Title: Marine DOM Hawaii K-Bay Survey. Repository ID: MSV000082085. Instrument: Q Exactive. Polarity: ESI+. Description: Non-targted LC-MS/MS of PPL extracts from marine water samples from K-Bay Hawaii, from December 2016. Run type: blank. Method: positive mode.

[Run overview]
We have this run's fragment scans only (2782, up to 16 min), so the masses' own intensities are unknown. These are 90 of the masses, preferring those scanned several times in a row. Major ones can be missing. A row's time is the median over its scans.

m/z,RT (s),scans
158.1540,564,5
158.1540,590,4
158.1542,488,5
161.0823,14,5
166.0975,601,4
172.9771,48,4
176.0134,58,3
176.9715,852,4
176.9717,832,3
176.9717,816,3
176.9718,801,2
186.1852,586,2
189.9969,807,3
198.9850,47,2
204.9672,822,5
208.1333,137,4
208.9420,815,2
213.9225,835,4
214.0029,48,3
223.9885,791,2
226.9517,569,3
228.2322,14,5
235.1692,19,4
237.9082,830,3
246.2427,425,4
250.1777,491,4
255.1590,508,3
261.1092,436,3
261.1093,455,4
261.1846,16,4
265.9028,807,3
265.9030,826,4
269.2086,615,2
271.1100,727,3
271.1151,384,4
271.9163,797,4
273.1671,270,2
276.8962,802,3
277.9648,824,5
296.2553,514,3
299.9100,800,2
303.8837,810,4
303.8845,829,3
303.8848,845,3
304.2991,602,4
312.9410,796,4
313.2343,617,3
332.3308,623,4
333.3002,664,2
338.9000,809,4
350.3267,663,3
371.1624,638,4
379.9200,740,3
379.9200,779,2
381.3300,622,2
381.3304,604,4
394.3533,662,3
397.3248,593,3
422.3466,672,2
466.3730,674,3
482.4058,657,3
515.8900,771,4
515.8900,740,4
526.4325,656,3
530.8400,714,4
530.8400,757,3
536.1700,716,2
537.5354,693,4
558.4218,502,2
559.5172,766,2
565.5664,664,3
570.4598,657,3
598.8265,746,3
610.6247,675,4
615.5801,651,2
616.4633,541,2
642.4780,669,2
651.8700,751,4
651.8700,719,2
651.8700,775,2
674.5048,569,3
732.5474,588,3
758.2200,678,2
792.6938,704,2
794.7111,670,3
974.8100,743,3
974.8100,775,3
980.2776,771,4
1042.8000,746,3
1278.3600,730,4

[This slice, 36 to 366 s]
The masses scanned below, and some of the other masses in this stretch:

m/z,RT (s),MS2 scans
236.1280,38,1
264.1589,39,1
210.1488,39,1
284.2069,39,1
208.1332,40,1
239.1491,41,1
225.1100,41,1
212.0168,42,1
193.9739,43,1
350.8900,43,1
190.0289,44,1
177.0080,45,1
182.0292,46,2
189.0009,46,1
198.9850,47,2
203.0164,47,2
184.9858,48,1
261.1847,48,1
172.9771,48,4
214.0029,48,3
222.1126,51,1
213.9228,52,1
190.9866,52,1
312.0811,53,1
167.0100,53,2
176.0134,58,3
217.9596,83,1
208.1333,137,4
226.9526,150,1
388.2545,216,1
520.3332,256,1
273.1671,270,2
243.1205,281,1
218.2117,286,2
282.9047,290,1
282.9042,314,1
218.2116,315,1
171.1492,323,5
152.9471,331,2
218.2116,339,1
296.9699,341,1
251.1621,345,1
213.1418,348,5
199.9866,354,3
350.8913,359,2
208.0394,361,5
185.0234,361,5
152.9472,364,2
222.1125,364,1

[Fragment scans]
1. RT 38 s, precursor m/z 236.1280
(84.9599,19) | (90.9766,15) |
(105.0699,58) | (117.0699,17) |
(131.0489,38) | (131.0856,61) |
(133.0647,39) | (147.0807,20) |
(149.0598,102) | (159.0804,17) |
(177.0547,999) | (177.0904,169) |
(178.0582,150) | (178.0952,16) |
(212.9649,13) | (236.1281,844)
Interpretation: Ion formula C13H18NO3+; adduct and structure open. Confidence 1.00.
Fragment ions: m/z 236.1281 C13H18NO3+ precursor; m/z 177.0904 C11H13O2+ (loss of C2H5NO); m/z 177.0547 C10H9O3+ (loss of C3H9N); m/z 149.0598 C9H9O2+ (loss of C4H9NO); m/z 131.0856 C10H11+; m/z 105.0699 C8H9+

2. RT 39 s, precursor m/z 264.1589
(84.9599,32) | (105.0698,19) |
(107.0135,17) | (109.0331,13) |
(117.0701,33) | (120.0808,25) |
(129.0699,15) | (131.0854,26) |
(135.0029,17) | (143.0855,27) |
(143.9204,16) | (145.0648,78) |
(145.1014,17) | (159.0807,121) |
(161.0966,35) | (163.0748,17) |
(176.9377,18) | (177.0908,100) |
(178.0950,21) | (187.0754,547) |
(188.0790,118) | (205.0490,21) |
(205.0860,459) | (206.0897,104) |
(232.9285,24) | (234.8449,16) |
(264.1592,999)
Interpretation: Ion formula C15H22NO3+; adduct and structure open. Confidence 0.97.
Fragment ions: m/z 264.1592 C15H22NO3+ precursor; m/z 205.0860 C12H13O3+ (loss of C3H9N); m/z 187.0754 C12H11O2+; m/z 177.0908 C11H13O2+ (loss of C4H9NO); m/z 161.0966 C11H13O+; m/z 159.0807 C11H11O+; m/z 145.0648 C10H9O+; m/z 143.0855 C11H11+; m/z 131.0854 C10H11+; m/z 120.0808 C8H10N+; m/z 117.0701 C9H9+

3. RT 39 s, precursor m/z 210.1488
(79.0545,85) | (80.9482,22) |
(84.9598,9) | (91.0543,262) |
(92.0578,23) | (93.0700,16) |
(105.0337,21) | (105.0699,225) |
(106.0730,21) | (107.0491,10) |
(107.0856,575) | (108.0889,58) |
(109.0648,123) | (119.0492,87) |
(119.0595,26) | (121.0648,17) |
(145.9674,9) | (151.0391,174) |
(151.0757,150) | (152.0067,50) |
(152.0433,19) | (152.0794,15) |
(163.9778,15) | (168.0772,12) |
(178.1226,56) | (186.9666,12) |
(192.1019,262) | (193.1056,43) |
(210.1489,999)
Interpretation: Ion formula C12H20NO2+; adduct and structure open. Confidence 1.00.
Fragment ions: m/z 210.1489 C12H20NO2+ precursor; m/z 178.1226 C11H16NO+ (loss of CH4O); m/z 151.0757 C9H11O2+ (loss of C3H9N); m/z 109.0648 C7H9O+; m/z 107.0856 C8H11+; m/z 105.0699 C8H9+; m/z 91.0543 C7H7+; m/z 79.0545 C6H7+

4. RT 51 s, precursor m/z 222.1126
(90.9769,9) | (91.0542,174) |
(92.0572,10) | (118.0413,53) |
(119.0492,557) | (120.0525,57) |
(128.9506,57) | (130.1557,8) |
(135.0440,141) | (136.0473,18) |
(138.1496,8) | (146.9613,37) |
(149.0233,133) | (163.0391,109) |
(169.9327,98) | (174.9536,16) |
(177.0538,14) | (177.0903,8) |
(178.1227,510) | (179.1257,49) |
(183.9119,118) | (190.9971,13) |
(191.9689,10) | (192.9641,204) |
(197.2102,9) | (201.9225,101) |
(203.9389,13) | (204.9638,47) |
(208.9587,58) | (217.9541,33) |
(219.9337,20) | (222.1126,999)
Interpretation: Ion C12H16NO3+, likely [M+H]+ of C12H15NO3; structure open. This scan alone may not settle the call. Confidence 0.80.
Fragment ions: m/z 222.1126 C12H16NO3+ precursor; m/z 178.1227 C11H16NO+ (loss of CO2); m/z 163.0391 C9H7O3+ (loss of C3H9N); m/z 149.0233 C8H5O3+ (loss of C4H11N); m/z 135.0440 C8H7O2+ (loss of C4H9NO); m/z 119.0492 C8H7O+; m/z 91.0542 C7H7+

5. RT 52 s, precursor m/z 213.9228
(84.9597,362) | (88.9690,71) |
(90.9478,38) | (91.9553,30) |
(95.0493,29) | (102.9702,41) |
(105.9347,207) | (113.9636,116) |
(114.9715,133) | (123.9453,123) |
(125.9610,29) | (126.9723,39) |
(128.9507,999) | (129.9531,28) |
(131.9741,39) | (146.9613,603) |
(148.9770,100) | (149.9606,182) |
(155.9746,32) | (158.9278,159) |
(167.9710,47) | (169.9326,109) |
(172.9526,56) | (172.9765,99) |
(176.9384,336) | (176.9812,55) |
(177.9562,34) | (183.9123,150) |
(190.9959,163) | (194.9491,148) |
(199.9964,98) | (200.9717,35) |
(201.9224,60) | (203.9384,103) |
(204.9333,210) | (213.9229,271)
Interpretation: Reads as inorganic or metal-containing ion. Confidence 0.80.

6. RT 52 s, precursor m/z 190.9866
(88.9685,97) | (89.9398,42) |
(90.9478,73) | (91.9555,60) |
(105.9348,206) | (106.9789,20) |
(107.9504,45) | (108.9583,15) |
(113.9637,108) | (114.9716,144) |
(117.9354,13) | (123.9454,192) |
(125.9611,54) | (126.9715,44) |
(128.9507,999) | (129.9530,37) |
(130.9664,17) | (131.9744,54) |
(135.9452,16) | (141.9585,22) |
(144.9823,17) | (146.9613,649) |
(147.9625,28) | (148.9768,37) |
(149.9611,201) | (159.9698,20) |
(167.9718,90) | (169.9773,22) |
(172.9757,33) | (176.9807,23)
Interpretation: Reads as inorganic or metal-containing ion. Confidence 0.80.

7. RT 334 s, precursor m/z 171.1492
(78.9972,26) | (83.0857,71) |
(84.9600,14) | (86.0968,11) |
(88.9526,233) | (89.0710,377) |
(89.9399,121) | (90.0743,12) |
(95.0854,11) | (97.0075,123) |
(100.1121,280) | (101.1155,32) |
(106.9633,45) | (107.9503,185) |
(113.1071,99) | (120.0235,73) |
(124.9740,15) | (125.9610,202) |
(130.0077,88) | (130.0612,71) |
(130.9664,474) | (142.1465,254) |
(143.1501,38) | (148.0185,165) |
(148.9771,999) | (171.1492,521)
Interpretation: Ion C9H19N2O+, likely [M+H]+ of C9H18N2O; structure open. Some main peaks are unassigned, so the spectrum may be mixed.

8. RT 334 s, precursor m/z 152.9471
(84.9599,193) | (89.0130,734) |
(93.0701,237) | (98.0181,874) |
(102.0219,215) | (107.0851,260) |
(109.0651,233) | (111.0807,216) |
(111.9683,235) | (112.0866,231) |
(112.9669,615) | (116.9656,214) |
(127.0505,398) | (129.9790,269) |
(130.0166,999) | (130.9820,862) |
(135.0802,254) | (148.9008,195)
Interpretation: Unassigned.

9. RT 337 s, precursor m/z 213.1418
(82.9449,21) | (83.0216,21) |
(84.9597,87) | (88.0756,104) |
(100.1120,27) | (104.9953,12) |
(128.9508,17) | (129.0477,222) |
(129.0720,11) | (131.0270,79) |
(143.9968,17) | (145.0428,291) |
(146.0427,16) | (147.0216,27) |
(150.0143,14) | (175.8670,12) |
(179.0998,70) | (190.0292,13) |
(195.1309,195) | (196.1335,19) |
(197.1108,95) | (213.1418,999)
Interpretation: Neutral losses: H2O to 195.1309.

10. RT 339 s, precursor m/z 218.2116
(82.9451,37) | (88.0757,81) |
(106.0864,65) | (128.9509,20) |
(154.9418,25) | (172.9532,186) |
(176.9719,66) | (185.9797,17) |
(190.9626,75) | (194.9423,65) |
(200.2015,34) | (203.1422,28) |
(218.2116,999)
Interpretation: Best ion formula, uncertain: C12H28NO2+.

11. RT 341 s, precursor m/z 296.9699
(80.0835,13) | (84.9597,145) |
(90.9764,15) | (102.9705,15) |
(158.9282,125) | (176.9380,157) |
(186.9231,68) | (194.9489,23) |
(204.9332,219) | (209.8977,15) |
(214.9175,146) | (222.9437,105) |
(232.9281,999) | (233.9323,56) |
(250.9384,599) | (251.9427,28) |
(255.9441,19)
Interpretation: Reads as inorganic or metal-containing ion. Confidence 0.80.

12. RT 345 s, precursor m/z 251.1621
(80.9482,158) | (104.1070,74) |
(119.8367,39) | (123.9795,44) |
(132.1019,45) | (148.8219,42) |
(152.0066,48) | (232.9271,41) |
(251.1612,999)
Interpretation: No confident match or formula.

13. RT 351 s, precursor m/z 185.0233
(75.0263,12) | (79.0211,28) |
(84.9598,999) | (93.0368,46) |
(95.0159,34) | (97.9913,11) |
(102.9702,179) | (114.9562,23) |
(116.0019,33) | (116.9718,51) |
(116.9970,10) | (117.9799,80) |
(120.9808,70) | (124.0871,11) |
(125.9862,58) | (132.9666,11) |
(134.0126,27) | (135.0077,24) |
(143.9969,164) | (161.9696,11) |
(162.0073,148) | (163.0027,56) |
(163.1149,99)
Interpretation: Reads as calcium adduct ion (CaC5H9N2O3+). Confidence 0.93.

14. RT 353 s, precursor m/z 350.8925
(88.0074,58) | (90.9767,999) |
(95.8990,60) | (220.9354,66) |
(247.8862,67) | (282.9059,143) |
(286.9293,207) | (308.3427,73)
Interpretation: Reads as inorganic or metal-containing ion. This scan alone may not settle the call. Confidence 0.78.

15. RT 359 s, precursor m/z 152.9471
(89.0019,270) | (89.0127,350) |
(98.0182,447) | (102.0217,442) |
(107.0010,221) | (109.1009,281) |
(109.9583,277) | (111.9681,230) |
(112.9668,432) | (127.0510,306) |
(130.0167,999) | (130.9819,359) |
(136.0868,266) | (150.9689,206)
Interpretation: Unassigned.

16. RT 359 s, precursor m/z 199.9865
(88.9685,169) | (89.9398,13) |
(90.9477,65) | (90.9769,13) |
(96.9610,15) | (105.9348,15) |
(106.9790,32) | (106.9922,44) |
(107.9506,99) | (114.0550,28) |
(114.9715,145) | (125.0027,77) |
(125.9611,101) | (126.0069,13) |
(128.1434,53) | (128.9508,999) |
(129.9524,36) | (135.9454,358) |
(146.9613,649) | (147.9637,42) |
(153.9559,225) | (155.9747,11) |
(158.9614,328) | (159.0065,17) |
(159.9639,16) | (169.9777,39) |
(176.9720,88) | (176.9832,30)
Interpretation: Reads as inorganic or metal-containing ion. Confidence 0.80.

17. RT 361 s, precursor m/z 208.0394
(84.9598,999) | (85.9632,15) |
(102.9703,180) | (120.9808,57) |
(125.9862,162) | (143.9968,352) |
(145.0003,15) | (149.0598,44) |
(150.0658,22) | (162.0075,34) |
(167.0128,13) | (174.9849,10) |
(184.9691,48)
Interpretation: Reads as calcium adduct ion (CaC7H10N3O2+). Confidence 0.80.

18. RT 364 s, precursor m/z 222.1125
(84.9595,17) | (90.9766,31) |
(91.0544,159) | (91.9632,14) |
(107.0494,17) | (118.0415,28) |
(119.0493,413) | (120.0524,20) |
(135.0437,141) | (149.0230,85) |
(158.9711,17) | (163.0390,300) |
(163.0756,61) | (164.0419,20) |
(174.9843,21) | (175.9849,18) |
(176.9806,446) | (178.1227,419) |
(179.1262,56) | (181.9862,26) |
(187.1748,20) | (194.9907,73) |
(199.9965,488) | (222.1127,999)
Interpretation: Best ion formula, uncertain: C12H16NO3+. Confidence 0.69.
Fragment ions: m/z 222.1127 C12H16NO3+ precursor; m/z 178.1227 C11H16NO+ (loss of CO2); m/z 163.0756 C10H11O2+ (loss of C2H5NO); m/z 163.0390 C9H7O3+ (loss of C3H9N); m/z 149.0230 C8H5O3+ (loss of C4H11N); m/z 135.0437 C8H7O2+ (loss of C4H9NO); m/z 119.0493 C8H7O+; m/z 91.0544 C7H7+

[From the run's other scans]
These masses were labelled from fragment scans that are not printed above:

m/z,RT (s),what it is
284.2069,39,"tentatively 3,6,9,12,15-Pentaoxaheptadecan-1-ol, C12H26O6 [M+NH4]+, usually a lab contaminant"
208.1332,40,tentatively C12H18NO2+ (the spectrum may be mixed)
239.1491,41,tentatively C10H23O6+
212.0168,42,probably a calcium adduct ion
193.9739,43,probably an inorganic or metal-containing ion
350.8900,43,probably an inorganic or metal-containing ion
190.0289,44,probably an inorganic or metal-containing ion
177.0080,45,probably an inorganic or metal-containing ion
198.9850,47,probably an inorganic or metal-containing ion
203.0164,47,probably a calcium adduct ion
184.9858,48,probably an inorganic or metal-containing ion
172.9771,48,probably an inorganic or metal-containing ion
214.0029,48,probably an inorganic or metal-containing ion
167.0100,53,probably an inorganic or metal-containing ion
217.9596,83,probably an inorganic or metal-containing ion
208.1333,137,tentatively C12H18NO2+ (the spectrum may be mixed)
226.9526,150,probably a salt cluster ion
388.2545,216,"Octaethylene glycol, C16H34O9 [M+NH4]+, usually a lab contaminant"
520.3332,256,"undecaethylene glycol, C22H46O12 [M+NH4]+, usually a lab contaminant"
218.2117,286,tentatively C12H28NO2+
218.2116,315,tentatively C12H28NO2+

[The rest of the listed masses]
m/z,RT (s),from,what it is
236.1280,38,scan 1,C13H18NO3+
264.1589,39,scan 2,C15H22NO3+
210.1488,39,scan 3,C12H20NO2+
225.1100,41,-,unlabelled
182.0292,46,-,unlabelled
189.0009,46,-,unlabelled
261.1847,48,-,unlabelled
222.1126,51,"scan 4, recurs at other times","probably C12H15NO3 [M+H]+ (perhaps background, or a peak's tail)"
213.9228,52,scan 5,probably an inorganic or metal-containing ion
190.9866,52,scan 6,probably an inorganic or metal-containing ion
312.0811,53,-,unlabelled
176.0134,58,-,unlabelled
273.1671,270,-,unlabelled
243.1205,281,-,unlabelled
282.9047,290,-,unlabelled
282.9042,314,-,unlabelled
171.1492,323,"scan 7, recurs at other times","probably C9H18N2O [M+H]+ (the spectrum may be mixed) (perhaps background, or a peak's tail)"
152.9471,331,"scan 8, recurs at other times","unlabelled (perhaps background, or a peak's tail)"
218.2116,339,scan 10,tentatively C12H28NO2+
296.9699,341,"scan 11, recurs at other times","probably an inorganic or metal-containing ion (perhaps background, or a peak's tail)"
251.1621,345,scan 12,unlabelled
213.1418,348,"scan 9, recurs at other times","unlabelled (perhaps background, or a peak's tail)"
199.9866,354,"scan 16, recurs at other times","probably an inorganic or metal-containing ion (perhaps background, or a peak's tail)"
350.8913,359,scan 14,probably an inorganic or metal-containing ion
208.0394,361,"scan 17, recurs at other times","probably a calcium adduct ion (perhaps background, or a peak's tail)"
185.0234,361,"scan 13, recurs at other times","probably a calcium adduct ion (perhaps background, or a peak's tail)"
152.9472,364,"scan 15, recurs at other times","unlabelled (perhaps background, or a peak's tail)"
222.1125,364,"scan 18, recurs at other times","tentatively C12H16NO3+ (perhaps background, or a peak's tail)"